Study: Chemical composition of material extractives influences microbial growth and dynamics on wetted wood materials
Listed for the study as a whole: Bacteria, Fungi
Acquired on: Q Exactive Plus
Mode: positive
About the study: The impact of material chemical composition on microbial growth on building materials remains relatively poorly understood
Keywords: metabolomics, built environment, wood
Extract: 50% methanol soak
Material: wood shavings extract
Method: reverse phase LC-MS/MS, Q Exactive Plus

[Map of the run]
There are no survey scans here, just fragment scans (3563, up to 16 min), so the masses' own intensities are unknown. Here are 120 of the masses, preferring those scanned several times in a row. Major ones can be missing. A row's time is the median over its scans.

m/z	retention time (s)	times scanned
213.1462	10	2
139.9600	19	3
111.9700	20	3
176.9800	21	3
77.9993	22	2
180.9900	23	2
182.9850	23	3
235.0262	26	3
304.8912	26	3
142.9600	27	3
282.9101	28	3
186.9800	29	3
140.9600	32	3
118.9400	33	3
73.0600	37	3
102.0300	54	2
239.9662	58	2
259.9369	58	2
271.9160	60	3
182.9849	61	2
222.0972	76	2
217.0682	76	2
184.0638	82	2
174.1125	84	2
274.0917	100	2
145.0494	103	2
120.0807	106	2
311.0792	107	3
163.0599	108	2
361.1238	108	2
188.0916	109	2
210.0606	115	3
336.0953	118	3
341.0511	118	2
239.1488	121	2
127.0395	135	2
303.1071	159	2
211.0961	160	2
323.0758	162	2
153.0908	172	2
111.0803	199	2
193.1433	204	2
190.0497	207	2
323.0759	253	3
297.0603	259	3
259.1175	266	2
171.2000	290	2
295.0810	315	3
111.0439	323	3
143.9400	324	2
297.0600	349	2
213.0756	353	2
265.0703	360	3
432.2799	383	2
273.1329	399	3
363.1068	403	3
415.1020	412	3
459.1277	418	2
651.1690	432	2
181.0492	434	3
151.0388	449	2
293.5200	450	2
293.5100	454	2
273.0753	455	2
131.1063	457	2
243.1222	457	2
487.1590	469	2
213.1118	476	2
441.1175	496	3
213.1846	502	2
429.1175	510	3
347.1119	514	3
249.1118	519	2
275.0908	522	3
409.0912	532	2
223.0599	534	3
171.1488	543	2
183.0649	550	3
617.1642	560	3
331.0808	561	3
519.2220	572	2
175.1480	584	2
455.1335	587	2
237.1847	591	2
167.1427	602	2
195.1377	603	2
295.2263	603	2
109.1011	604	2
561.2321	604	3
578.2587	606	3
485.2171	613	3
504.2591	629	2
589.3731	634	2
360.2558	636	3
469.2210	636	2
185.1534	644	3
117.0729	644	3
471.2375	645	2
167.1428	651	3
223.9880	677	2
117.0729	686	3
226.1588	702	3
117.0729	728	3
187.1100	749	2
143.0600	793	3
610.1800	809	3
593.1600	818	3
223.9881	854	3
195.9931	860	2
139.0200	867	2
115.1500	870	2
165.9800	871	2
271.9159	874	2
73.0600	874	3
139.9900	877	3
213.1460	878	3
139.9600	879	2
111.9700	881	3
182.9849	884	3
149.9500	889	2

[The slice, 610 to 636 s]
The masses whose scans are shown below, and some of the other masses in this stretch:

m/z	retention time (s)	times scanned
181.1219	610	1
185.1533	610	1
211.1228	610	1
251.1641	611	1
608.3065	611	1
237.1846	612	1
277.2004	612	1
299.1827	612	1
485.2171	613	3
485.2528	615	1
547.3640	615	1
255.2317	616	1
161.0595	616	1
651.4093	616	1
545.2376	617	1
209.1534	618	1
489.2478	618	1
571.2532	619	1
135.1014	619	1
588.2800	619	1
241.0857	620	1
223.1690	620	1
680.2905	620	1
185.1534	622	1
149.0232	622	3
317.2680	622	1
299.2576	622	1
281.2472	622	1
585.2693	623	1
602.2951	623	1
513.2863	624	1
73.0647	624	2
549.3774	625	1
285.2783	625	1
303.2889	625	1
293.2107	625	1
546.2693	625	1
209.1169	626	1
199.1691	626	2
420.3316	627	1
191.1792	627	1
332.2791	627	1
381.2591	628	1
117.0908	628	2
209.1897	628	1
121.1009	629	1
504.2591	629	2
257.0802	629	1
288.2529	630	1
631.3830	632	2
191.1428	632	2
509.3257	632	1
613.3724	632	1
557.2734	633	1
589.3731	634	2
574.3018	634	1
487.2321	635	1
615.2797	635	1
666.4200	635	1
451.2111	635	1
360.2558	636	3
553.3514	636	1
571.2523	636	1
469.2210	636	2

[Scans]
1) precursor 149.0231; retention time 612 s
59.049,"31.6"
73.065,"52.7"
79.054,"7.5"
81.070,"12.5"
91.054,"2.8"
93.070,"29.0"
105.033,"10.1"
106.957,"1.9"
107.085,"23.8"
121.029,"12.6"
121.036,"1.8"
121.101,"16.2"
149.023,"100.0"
Tentative composition C8H5O3+. This scan alone may not settle the call.

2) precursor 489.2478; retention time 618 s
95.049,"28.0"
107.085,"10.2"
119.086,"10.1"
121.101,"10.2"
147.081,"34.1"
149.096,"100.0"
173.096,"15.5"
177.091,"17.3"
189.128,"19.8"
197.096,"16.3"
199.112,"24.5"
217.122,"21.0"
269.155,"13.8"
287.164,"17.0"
Ion C27H37O8+, likely [M+H]+ of C27H36O8; structure open. (p = 0.75).
Peak assignments: 95.049: C6H7O+; 107.085: C8H11+; 119.086: C9H11+; 121.101: C9H13+; 147.081: C10H11O+; 149.096: C10H13O+; 173.096: C12H13O+; 177.091: C11H13O2+; 189.128: C13H17O+; 197.096: C14H13O+; 199.112: C14H15O+; 217.122: C14H17O2+; 287.164: C18H23O3+

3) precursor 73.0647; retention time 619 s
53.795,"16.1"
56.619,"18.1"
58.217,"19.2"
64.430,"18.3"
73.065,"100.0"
Ion formula C4H9O+; adduct and structure open. May be an in-source fragment.

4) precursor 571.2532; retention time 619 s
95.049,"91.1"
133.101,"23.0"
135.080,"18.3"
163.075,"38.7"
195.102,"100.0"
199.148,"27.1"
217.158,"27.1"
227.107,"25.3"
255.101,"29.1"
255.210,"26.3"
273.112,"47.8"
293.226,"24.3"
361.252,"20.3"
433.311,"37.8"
Tentative composition C31H39O10+. (p = 0.78).
Peak assignments: 95.049: C6H7O+; 133.101: C10H13+; 135.080: C9H11O+; 163.075: C10H11O2+; 195.102: C11H15O3+; 199.148: C15H19+; 217.158: C15H21O+; 227.107: C15H15O2+; 255.101: C16H15O3+; 255.210: C19H27+; 273.112: C16H17O4+; 293.226: C22H29+; 361.252: C26H33O+

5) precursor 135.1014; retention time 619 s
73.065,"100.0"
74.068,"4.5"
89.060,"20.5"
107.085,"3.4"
[M+H]+ of C6H14O3, probably 2-(2-Ethoxyethoxy)ethanol, CCOCCOCCO. (p = 0.80). Class: Organooxygen compounds.
Possible structures for C6H14O3 [M+H]+ (probability): 2-(2-Ethoxyethoxy)ethanol, CCOCCOCCO 80%; other 20%
Peak assignments: 73.065: C4H9O+ (*CCOCC); 89.060: C4H9O2+ (C2H6O lost)

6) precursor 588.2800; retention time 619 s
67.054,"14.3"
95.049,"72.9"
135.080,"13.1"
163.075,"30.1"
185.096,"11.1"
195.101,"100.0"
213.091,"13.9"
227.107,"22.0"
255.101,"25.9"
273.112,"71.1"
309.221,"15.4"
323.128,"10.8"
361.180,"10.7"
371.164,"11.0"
Tentative composition C31H42NO10+. Another ion of the same compound would help confirm this. (p = 0.73).
Peak assignments: 67.054: C5H7+; 95.049: C6H7O+; 135.080: C9H11O+; 163.075: C10H11O2+; 185.096: C13H13O+; 195.101: C11H15O3+; 213.091: C14H13O2+; 227.107: C15H15O2+; 255.101: C16H15O3+; 273.112: C16H17O4+; 309.221: C22H29O+; 323.128: C20H19O4+; 361.180: C24H25O3+

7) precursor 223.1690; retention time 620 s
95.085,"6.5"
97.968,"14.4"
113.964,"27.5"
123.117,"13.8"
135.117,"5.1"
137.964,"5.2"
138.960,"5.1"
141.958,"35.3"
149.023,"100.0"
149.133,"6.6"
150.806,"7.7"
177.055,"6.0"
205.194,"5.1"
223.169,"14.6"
Ion formula C14H23O2+; adduct and structure open. This scan alone may not settle the call. Some main peaks are unassigned, so the spectrum may be mixed.

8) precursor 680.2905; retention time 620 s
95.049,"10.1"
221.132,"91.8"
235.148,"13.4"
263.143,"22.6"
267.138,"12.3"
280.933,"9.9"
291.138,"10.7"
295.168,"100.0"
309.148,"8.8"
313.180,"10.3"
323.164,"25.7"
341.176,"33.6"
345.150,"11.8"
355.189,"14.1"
Tentative composition C33H46NO14+. (p = 0.58).
Peak assignments: 95.049: C6H7O+; 221.132: C17H17+; 235.148: C18H19+; 263.143: C19H19O+; 267.138: C18H19O2+; 291.138: C20H19O2+; 295.168: C20H23O2+; 309.148: C20H21O3+; 313.180: C20H25O3+; 323.164: C21H23O3+; 341.176: C21H25O4+; 345.150: C23H21O3+; 355.189: C22H27O4+

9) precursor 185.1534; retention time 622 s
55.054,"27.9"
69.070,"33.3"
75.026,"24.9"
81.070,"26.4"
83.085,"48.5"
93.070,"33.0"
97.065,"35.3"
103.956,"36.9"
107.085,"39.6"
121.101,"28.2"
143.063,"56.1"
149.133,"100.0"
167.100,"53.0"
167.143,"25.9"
Ion C11H21O2+, likely [M+H]+ of C11H20O2; structure open. (p = 0.87).
Peak assignments: 55.054: C4H7+ (C7H14O2 lost); 69.070: C5H9+ (C6H12O2 lost); 81.070: C6H9+ (C5H12O2 lost); 83.085: C6H11+ (C5H10O2 lost); 93.070: C7H9+; 97.065: C6H9O+ (C5H12O lost); 107.085: C8H11+; 121.101: C9H13+; 149.133: C11H17+ (2 H2O lost); 167.143: C11H19O+ (H2O lost)

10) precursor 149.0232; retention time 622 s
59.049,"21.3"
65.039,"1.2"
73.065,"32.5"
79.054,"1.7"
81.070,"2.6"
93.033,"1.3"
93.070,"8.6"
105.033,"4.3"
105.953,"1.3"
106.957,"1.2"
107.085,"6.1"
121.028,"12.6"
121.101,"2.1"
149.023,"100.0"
Tentative composition C8H5O3+. This scan alone may not settle the call.

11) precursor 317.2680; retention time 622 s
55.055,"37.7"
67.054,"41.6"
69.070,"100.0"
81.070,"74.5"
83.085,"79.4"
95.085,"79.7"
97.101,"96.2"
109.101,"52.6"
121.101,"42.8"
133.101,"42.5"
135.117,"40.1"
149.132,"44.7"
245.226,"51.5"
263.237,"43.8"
Ion C18H37O4+, likely [M+H]+ of C18H36O4; structure open. (p = 0.97). Class: Fatty Acyls.
Peak assignments: 55.055: C4H7+; 67.054: C5H7+; 69.070: C5H9+; 81.070: C6H9+; 83.085: C6H11+; 95.085: C7H11+; 97.101: C7H13+; 109.101: C8H13+; 121.101: C9H13+; 133.101: C10H13+; 135.117: C10H15+; 149.132: C11H17+; 245.226: C18H29+; 263.237: C18H31O+ (3 H2O lost)

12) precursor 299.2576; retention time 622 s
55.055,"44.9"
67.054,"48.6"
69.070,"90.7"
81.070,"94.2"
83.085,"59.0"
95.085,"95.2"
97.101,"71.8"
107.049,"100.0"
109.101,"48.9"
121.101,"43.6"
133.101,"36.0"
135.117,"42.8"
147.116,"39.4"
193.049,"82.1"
Elutes with scan 11, and the two masses fit one molecule, C18H36O4, as [M+H]+ there and [M+H-H2O]+ here. The ion is then C18H35O3+.
Peak assignments: 55.055: C4H7+; 67.054: C5H7+; 69.070: C5H9+; 81.070: C6H9+; 83.085: C6H11+; 95.085: C7H11+; 97.101: C7H13+; 107.049: C7H7O+; 109.101: C8H13+ (C10H22O3 lost); 121.101: C9H13+; 133.101: C10H13+; 135.117: C10H15+; 147.116: C11H15+

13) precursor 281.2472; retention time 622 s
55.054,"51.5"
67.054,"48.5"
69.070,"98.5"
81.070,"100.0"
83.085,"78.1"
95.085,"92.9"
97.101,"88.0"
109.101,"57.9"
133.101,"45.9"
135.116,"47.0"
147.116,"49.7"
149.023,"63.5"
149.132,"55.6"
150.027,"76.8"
Elutes with scan 11, and together they fit one molecule, C18H36O4, as [M+H]+ there and [M+H-2H2O]+ here. The ion is then C18H33O2+.
Peak assignments: 55.054: C4H7+; 67.054: C5H7+; 69.070: C5H9+; 81.070: C6H9+; 83.085: C6H11+ (C12H22O2 lost); 95.085: C7H11+ (C11H22O2 lost); 97.101: C7H13+ (C11H20O2 lost); 109.101: C8H13+ (C10H20O2 lost); 133.101: C10H13+; 135.116: C10H15+ (C8H18O2 lost); 147.116: C11H15+; 149.132: C11H17+ (C7H16O2 lost)

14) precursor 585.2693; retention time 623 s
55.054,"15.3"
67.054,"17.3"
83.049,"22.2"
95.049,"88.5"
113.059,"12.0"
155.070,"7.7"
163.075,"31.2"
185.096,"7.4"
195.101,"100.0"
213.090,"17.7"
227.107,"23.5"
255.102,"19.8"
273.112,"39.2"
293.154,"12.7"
Tentative composition C32H41O10+. Another ion of the same compound would help confirm this. (p = 0.88).
Peak assignments: 55.054: C4H7+; 67.054: C5H7+; 83.049: C5H7O+; 95.049: C6H7O+; 113.059: C6H9O2+; 155.070: C8H11O3+; 163.075: C10H11O2+; 185.096: C13H13O+; 195.101: C11H15O3+; 213.090: C14H13O2+; 227.107: C15H15O2+; 255.102: C16H15O3+; 273.112: C16H17O4+; 293.154: C20H21O2+

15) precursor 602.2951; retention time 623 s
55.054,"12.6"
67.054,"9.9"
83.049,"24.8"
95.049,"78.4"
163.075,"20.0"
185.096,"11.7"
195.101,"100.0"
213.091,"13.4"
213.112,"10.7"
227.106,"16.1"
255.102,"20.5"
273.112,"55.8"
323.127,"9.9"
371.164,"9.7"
Ion C32H44NO10+, likely [M+NH4]+ of C32H40O10; structure open. (p = 0.83).
Possible structures for C32H40O10 [M+NH4]+ (probability): CC=C(C)C(=O)OC1C2(O)CC3=C4CC(=O)OC(c5ccoc5)C4(C)CCC3C(C)(C2=O)C(C(O)C(=O)OC)C1(C)C 10%; CC=C(C)C(=O)OC1C2C(=O)C(C)(C(C(O)C(=O)OC)C1(C)C)C1CCC3(C)C(c4ccoc4)OC(=O)CC3C13OC23 5%; CC=C(C)C(=O)OC1C2(O)C=C3C4CC(=O)OC(c5ccoc5)C4(C)CCC3C(C)(C2=O)C(C(O)C(=O)OC)C1(C)C 3%; other 82%
Peak assignments: 55.054: C4H7+; 67.054: C5H7+; 83.049: C5H7O+; 95.049: C6H7O+; 163.075: C10H11O2+; 185.096: C13H13O+; 195.101: C11H15O3+; 213.091: C14H13O2+; 213.112: C11H17O4+; 227.106: C15H15O2+; 255.102: C16H15O3+; 273.112: C16H17O4+; 323.127: C20H19O4+

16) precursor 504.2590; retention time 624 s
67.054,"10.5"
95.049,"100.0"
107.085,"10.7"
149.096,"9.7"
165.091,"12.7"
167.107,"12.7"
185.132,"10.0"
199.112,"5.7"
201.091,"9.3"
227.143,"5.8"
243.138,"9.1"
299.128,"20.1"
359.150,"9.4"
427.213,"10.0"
Ion C27H38NO8+, likely [M+NH4]+ of C27H34O8; structure open. (p = 0.97).
Peak assignments: 67.054: C5H7+; 95.049: C6H7O+; 107.085: C8H11+; 149.096: C10H13O+; 165.091: C10H13O2+; 167.107: C10H15O2+; 185.132: C14H17+; 199.112: C14H15O+; 201.091: C13H13O2+; 227.143: C16H19O+; 243.138: C16H19O2+; 299.128: C18H19O4+; 359.150: C20H23O6+ (C7H15NO2 lost); 427.213: C25H31O6+ (C2H7NO2 lost)

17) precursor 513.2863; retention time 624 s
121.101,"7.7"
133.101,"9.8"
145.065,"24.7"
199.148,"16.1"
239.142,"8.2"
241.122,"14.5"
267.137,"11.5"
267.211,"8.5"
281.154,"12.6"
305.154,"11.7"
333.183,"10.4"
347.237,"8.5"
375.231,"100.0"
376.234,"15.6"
Tentative composition C30H41O7+. (p = 0.60).
Peak assignments: 121.101: C9H13+; 133.101: C10H13+; 145.065: C10H9O+; 199.148: C15H19+; 239.142: C17H19O+; 241.122: C16H17O2+; 267.137: C18H19O2+; 267.211: C20H27+; 281.154: C19H21O2+; 305.154: C21H21O2+; 333.183: C23H25O2+ (C7H16O5 lost); 347.237: C25H31O+ (C5H10O6 lost); 375.231: C26H31O2+ (C4H10O5 lost)

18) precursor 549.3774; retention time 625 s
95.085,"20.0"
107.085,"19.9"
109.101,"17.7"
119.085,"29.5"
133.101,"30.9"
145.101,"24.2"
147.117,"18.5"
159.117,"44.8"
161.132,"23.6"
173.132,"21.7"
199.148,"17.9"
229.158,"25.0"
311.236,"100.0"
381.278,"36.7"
Tentative composition C32H53O7+. (p = 0.75).
Possible structures for C32H52O7 [M+H]+ (probability): CC(=O)OCC1(C)C(O)CCC2(C)C1CCC1(C)C2CC=C2C3CC(C)(C)C(O)C(O)C3(CO)C(O)CC21C 15%; other 85%
Peak assignments: 95.085: C7H11+; 107.085: C8H11+; 109.101: C8H13+; 119.085: C9H11+; 133.101: C10H13+; 145.101: C11H13+; 147.117: C11H15+; 159.117: C12H15+; 161.132: C12H17+; 173.132: C13H17+; 199.148: C15H19+; 229.158: C16H21O+; 311.236: C22H31O+

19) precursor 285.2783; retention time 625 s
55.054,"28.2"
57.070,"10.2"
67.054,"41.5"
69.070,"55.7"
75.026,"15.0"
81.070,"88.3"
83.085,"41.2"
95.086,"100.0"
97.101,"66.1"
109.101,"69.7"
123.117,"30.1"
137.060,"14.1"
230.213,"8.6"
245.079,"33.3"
Ion formula C18H37O2+; adduct and structure open. (p = 1.00). Class: Fatty Acyls.
Peak assignments: 55.054: C4H7+; 57.070: C4H9+; 67.054: C5H7+; 69.070: C5H9+; 81.070: C6H9+; 83.085: C6H11+; 95.086: C7H11+; 97.101: C7H13+ (C11H24O2 lost); 109.101: C8H13+; 123.117: C9H15+

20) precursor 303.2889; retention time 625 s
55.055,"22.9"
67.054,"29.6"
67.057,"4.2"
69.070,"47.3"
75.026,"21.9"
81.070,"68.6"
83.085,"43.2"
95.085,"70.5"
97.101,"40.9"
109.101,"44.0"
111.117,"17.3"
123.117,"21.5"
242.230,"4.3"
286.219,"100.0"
Ion formula C18H39O3+; adduct and structure open. Another ion of the same compound would help confirm this. (p = 0.91).
Peak assignments: 55.055: C4H7+; 67.054: C5H7+; 69.070: C5H9+; 81.070: C6H9+; 83.085: C6H11+; 95.085: C7H11+; 97.101: C7H13+; 109.101: C8H13+; 111.117: C8H15+; 123.117: C9H15+

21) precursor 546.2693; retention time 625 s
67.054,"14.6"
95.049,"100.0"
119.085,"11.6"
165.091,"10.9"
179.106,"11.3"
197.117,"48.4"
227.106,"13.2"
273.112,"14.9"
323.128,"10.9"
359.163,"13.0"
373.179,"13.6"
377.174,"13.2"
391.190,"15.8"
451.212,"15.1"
Tentative composition C29H40NO9+. (p = 0.60).
Possible structures for C29H36O9 [M+NH4]+ (probability): COC(=O)CC1C(C)(C)C(OC(C)=O)C2(O)C=C3C4CC(=O)OC(c5ccoc5)C4(C)CCC3C1(C)C2=O 35%; other 65%
Peak assignments: 67.054: C5H7+; 95.049: C6H7O+; 119.085: C9H11+; 165.091: C10H13O2+; 179.106: C11H15O2+; 197.117: C11H17O3+; 227.106: C15H15O2+; 273.112: C16H17O4+; 323.128: C20H19O4+; 451.212: C27H31O6+

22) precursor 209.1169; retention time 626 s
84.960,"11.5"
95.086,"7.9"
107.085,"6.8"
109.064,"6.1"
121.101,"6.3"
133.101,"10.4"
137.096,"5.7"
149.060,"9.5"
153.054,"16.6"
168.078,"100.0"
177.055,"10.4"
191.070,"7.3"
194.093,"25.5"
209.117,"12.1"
Ion C12H17O3+, likely [M+H]+ of C12H16O3; structure open. (p = 0.97). Class: Phenol ethers.
Possible structures for C12H16O3 [M+H]+ (probability): Elemicin, C=CCc1cc(OC)c(OC)c(OC)c1 50%; gamma-Asarone, C=CCc1cc(OC)c(OC)cc1OC 27%; other 23%
Peak assignments: 95.086: C7H11+ (C5H6O3 lost); 107.085: C8H11+ (C4H6O3 lost); 109.064: C7H9O+ (C5H8O2 lost); 121.101: C9H13+ (C3H4O3 lost); 133.101: C10H13+ (C2H4O3 lost); 137.096: C9H13O+ (C3H4O2 lost); 149.060: C9H9O2+ (C3H8O lost); 153.054: C8H9O3+ (C4H8 lost); 168.078: C9H12O3+•; 194.093: C11H14O3+•; 209.117: C12H17O3+ (precursor)

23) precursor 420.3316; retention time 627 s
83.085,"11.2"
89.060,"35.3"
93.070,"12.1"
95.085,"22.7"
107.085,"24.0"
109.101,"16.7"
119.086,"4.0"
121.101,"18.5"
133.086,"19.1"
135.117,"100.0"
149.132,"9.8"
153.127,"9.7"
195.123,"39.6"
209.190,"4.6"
Ion C22H46NO6+, likely [M+NH4]+ of C22H42O6; structure open. (p = 0.90).
Peak assignments: 83.085: C6H11+; 93.070: C7H9+; 95.085: C7H11+; 107.085: C8H11+; 109.101: C8H13+; 119.086: C9H11+; 121.101: C9H13+; 135.117: C10H15+; 149.132: C11H17+; 153.127: C10H17O+; 195.123: C8H19O5+; 209.190: C14H25O+

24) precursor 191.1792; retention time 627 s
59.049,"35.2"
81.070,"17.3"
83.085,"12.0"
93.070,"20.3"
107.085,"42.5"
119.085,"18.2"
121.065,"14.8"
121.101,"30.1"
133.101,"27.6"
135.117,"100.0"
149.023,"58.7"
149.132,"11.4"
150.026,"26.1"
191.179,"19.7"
Ion formula C14H23+; adduct and structure open. May be an in-source fragment. (p = 0.93).
Peak assignments: 81.070: C6H9+ (C8H14 lost); 83.085: C6H11+ (C8H12 lost); 93.070: C7H9+ (C7H14 lost); 107.085: C8H11+ (C6H12 lost); 119.085: C9H11+ (C5H12 lost); 121.101: C9H13+ (C5H10 lost); 133.101: C10H13+ (C4H10 lost); 135.117: C10H15+ (C4H8 lost); 149.132: C11H17+ (C3H6 lost); 191.179: C14H23+ (precursor)

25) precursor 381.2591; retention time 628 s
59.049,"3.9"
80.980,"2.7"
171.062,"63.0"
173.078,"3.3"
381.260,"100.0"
Tentative composition C20H38NaO5+. (p = 0.67).
Peak assignments: 59.049: C3H7O+; 171.062: C6H12NaO4+; 173.078: C6H14NaO4+; 381.260: C20H38NaO5+ (precursor)

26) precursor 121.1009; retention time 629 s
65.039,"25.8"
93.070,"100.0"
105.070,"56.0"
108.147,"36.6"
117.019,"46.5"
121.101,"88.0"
Ion formula C9H13+; adduct and structure open. May be an in-source fragment. (p = 1.00).
Peak assignments: 65.039: C5H5+ (C4H8 lost); 93.070: C7H9+ (C2H4 lost); 105.070: C8H9+ (CH4 lost); 121.101: C9H13+ (precursor)

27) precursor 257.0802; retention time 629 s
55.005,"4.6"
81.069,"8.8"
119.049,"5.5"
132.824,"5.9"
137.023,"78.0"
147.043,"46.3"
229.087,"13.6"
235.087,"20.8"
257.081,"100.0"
Ion C15H13O4+, likely [M+H]+ of C15H12O4; structure open. (p = 0.81).
Possible structures for C15H12O4 [M+H]+ (probability): isoliquiritigenin, O=C(C=Cc1ccc(O)cc1)c1ccc(O)cc1O 19%; Liquiritigenin, O=C1CC(c2ccc(O)cc2)Oc2cc(O)ccc21 11%; O=C1C(=C2C=CC(O)=CC2)COc2cc(O)ccc21 8%; 2-Dehydro-O-desmethylangolensin, C=C(C(=O)c1ccc(O)cc1O)c1ccc(O)cc1 4%; other 58%
Peak assignments: 119.049: C8H7O+ (C7H6O3 lost); 137.023: C7H5O3+ (C8H8O lost); 147.043: C9H7O2+ (C6H6O2 lost); 229.087: C14H13O3+ (CO lost); 257.081: C15H13O4+ (precursor)

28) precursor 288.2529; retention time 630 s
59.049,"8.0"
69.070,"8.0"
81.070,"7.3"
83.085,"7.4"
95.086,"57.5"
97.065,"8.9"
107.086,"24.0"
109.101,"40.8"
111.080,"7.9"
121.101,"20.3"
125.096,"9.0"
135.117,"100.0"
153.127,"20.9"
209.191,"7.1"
Ion C16H34NO3+, likely [M+NH4]+ of C16H30O3; structure open. (p = 0.85).
Possible structures for C16H30O3 [M+NH4]+ (probability): 7-(2-hydroxyethoxy)-2,4,7,9-tetramethyldec-5-yn-4-ol, CC(C)CC(C)(O)C#CC(C)(CC(C)C)OCCO 17%; other 83%
Peak assignments: 59.049: C3H7O+; 69.070: C5H9+; 81.070: C6H9+; 83.085: C6H11+; 95.086: C7H11+; 97.065: C6H9O+; 107.086: C8H11+; 109.101: C8H13+; 111.080: C7H11O+; 121.101: C9H13+; 125.096: C8H13O+; 135.117: C10H15+; 153.127: C10H17O+

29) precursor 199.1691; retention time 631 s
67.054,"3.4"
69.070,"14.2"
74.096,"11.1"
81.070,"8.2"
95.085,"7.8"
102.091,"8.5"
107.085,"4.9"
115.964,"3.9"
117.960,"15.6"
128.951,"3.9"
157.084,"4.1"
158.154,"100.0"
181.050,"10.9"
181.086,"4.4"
Ion C12H23O2+, likely [M+H]+ of C12H22O2; structure open. Some main peaks are unassigned, so the spectrum may be mixed.

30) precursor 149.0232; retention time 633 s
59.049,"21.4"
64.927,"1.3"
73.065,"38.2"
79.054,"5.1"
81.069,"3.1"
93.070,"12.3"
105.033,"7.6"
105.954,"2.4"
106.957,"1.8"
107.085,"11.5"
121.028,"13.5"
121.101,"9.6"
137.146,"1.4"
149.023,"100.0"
Tentative composition C8H5O3+. May be an in-source fragment.

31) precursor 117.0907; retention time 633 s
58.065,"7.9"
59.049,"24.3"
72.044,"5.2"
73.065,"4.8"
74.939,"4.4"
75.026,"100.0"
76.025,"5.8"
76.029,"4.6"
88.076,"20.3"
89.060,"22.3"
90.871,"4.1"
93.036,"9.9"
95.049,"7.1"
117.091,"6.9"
Tentative composition C6H13O2+. Another ion of the same compound would help confirm this. Some main peaks are unassigned, so the spectrum may be mixed.

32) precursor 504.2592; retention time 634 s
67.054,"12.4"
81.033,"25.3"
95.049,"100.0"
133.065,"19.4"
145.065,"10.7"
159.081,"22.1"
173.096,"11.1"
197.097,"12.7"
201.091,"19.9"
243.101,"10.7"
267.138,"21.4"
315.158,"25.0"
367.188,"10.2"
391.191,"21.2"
Tentatively 6-hydroxyangolensic acid methyl ester, C=C1C2CCC3(C)C(c4ccoc4)OC(=O)CC13OC1CC(=O)C(C)(C)C(C(O)C(=O)OC)C12C or a related isomer (C27H34O8, [M+NH4]+). (p = 0.54).
Possible structures for C27H34O8 [M+NH4]+ (probability): 6-hydroxyangolensic acid methyl ester, C=C1C2CCC3(C)C(c4ccoc4)OC(=O)CC13OC1CC(=O)C(C)(C)C(C(O)C(=O)OC)C12C 20%; C=C1C2CCC3(C)C(c4ccco4)OC(=O)CC13OC1CC(=O)C(C)(C)C(C(O)C(=O)OC)C12C 7%; Xyloccensin K, COC(=O)CC1C(C)(C)C2OC34CC2C(=O)C1(C)C3CCC1(C)C(c2ccoc2)OC(=O)CC14O 3%; other 70%
Peak assignments: 67.054: C5H7+; 81.033: C5H5O+; 95.049: C6H7O+; 133.065: C9H9O+; 145.065: C10H9O+; 159.081: C11H11O+; 173.096: C12H13O+; 197.097: C14H13O+; 201.091: C13H13O2+; 243.101: C15H15O3+; 267.138: C18H19O2+; 315.158: C19H23O4+ (C8H15NO4 lost); 391.191: C25H27O4+

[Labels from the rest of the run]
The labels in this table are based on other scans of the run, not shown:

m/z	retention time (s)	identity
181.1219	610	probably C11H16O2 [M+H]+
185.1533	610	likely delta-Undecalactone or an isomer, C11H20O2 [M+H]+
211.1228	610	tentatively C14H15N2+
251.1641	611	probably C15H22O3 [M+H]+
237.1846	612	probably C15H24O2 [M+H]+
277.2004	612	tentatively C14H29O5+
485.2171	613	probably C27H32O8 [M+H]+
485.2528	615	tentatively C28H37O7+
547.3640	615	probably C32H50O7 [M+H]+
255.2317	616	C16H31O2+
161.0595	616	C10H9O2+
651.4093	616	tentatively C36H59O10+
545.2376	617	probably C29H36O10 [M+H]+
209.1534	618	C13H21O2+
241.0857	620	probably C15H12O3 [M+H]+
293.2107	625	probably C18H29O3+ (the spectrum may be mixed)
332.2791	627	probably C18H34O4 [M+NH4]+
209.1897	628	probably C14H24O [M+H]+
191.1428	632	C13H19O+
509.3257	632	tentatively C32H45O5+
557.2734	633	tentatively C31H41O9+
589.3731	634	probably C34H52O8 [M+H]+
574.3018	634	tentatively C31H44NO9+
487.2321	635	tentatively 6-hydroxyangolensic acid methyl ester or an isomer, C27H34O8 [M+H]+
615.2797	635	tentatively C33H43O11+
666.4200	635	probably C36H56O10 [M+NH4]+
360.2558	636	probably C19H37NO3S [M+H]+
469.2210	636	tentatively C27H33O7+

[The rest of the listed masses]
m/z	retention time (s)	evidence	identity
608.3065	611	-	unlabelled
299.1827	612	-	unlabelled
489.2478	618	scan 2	probably C27H36O8 [M+H]+
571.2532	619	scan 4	tentatively C31H39O10+
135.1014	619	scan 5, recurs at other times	likely 2-(2-Ethoxyethoxy)ethanol, C6H14O3 [M+H]+, usually a lab contaminant (perhaps background, or a peak's tail)
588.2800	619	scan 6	tentatively C31H42NO10+
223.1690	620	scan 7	probably C14H23O2+ (the spectrum may be mixed)
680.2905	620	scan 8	tentatively C33H46NO14+
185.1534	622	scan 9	probably C11H20O2 [M+H]+
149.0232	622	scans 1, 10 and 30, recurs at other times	tentatively C8H5O3+ (perhaps background, or a peak's tail)
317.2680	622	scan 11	probably C18H36O4 [M+H]+
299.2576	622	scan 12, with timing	probably [M+H-H2O]+ of the molecule that gives 317.2680 (C18H36O4)
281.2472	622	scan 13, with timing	probably [M+H-2H2O]+ of the molecule that gives 317.2680 (C18H36O4)
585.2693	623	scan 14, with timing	probably [M+H]+ of the molecule that gives 602.2951 (C32H40O10)
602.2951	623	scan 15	probably C32H40O10 [M+NH4]+
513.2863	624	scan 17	tentatively C30H41O7+
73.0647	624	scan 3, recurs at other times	probably C4H9O+ (perhaps background, or a peak's tail)
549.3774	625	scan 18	tentatively C32H53O7+
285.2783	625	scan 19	C18H37O2+
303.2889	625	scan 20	probably C18H39O3+
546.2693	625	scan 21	tentatively C29H40NO9+
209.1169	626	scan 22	probably C12H16O3 [M+H]+
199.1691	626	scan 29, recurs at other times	probably C12H22O2 [M+H]+ (the spectrum may be mixed) (perhaps background, or a peak's tail)
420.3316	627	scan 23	probably C22H42O6 [M+NH4]+
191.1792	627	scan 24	probably C14H23+
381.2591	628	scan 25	tentatively C20H38NaO5+
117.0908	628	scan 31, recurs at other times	tentatively C6H13O2+ (the spectrum may be mixed) (perhaps background, or a peak's tail)
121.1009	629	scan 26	C9H13+
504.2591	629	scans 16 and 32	tentatively 6-hydroxyangolensic acid methyl ester or an isomer, C27H34O8 [M+NH4]+
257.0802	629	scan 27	probably C15H12O4 [M+H]+
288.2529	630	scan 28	probably C16H30O3 [M+NH4]+
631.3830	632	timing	probably [M+H-H2O]+ of the molecule that gives 666.4200 (C36H56O10)
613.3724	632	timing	probably [M+H-2H2O]+ of the molecule that gives 666.4200 (C36H56O10)
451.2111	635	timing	probably [M+H-2H2O]+ of the molecule that gives 487.2321 (tentatively 6-hydroxyangolensic acid methyl ester or an isomer)
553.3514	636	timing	probably [M+H-2H2O]+ of the molecule that gives 589.3731 (C34H52O8)
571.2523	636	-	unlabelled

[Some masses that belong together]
- At 622 s, 3 masses probably come from one molecule, C18H36O4: 317.2680 [M+H]+, 299.2576 [M+H-H2O]+ and 281.2472 [M+H-2H2O]+.
- At 623 s, 2 masses probably come from one molecule, C32H40O10: 602.2951 [M+NH4]+ and 585.2693 [M+H]+.
- At 634 s, 2 masses probably come from one molecule, C34H52O8: 589.3731 [M+H]+ and 553.3514 [M+H-2H2O]+.
- At 635 s, 2 masses probably come from one molecule, tentatively 6-hydroxyangolensic acid methyl ester or an isomer (C27H34O8): 487.2321 [M+H]+ and 451.2111 [M+H-2H2O]+.
- At 635 s, 3 masses probably come from one molecule, C36H56O10: 666.4200 [M+NH4]+, 631.3830 [M+H-H2O]+ and 613.3724 [M+H-2H2O]+.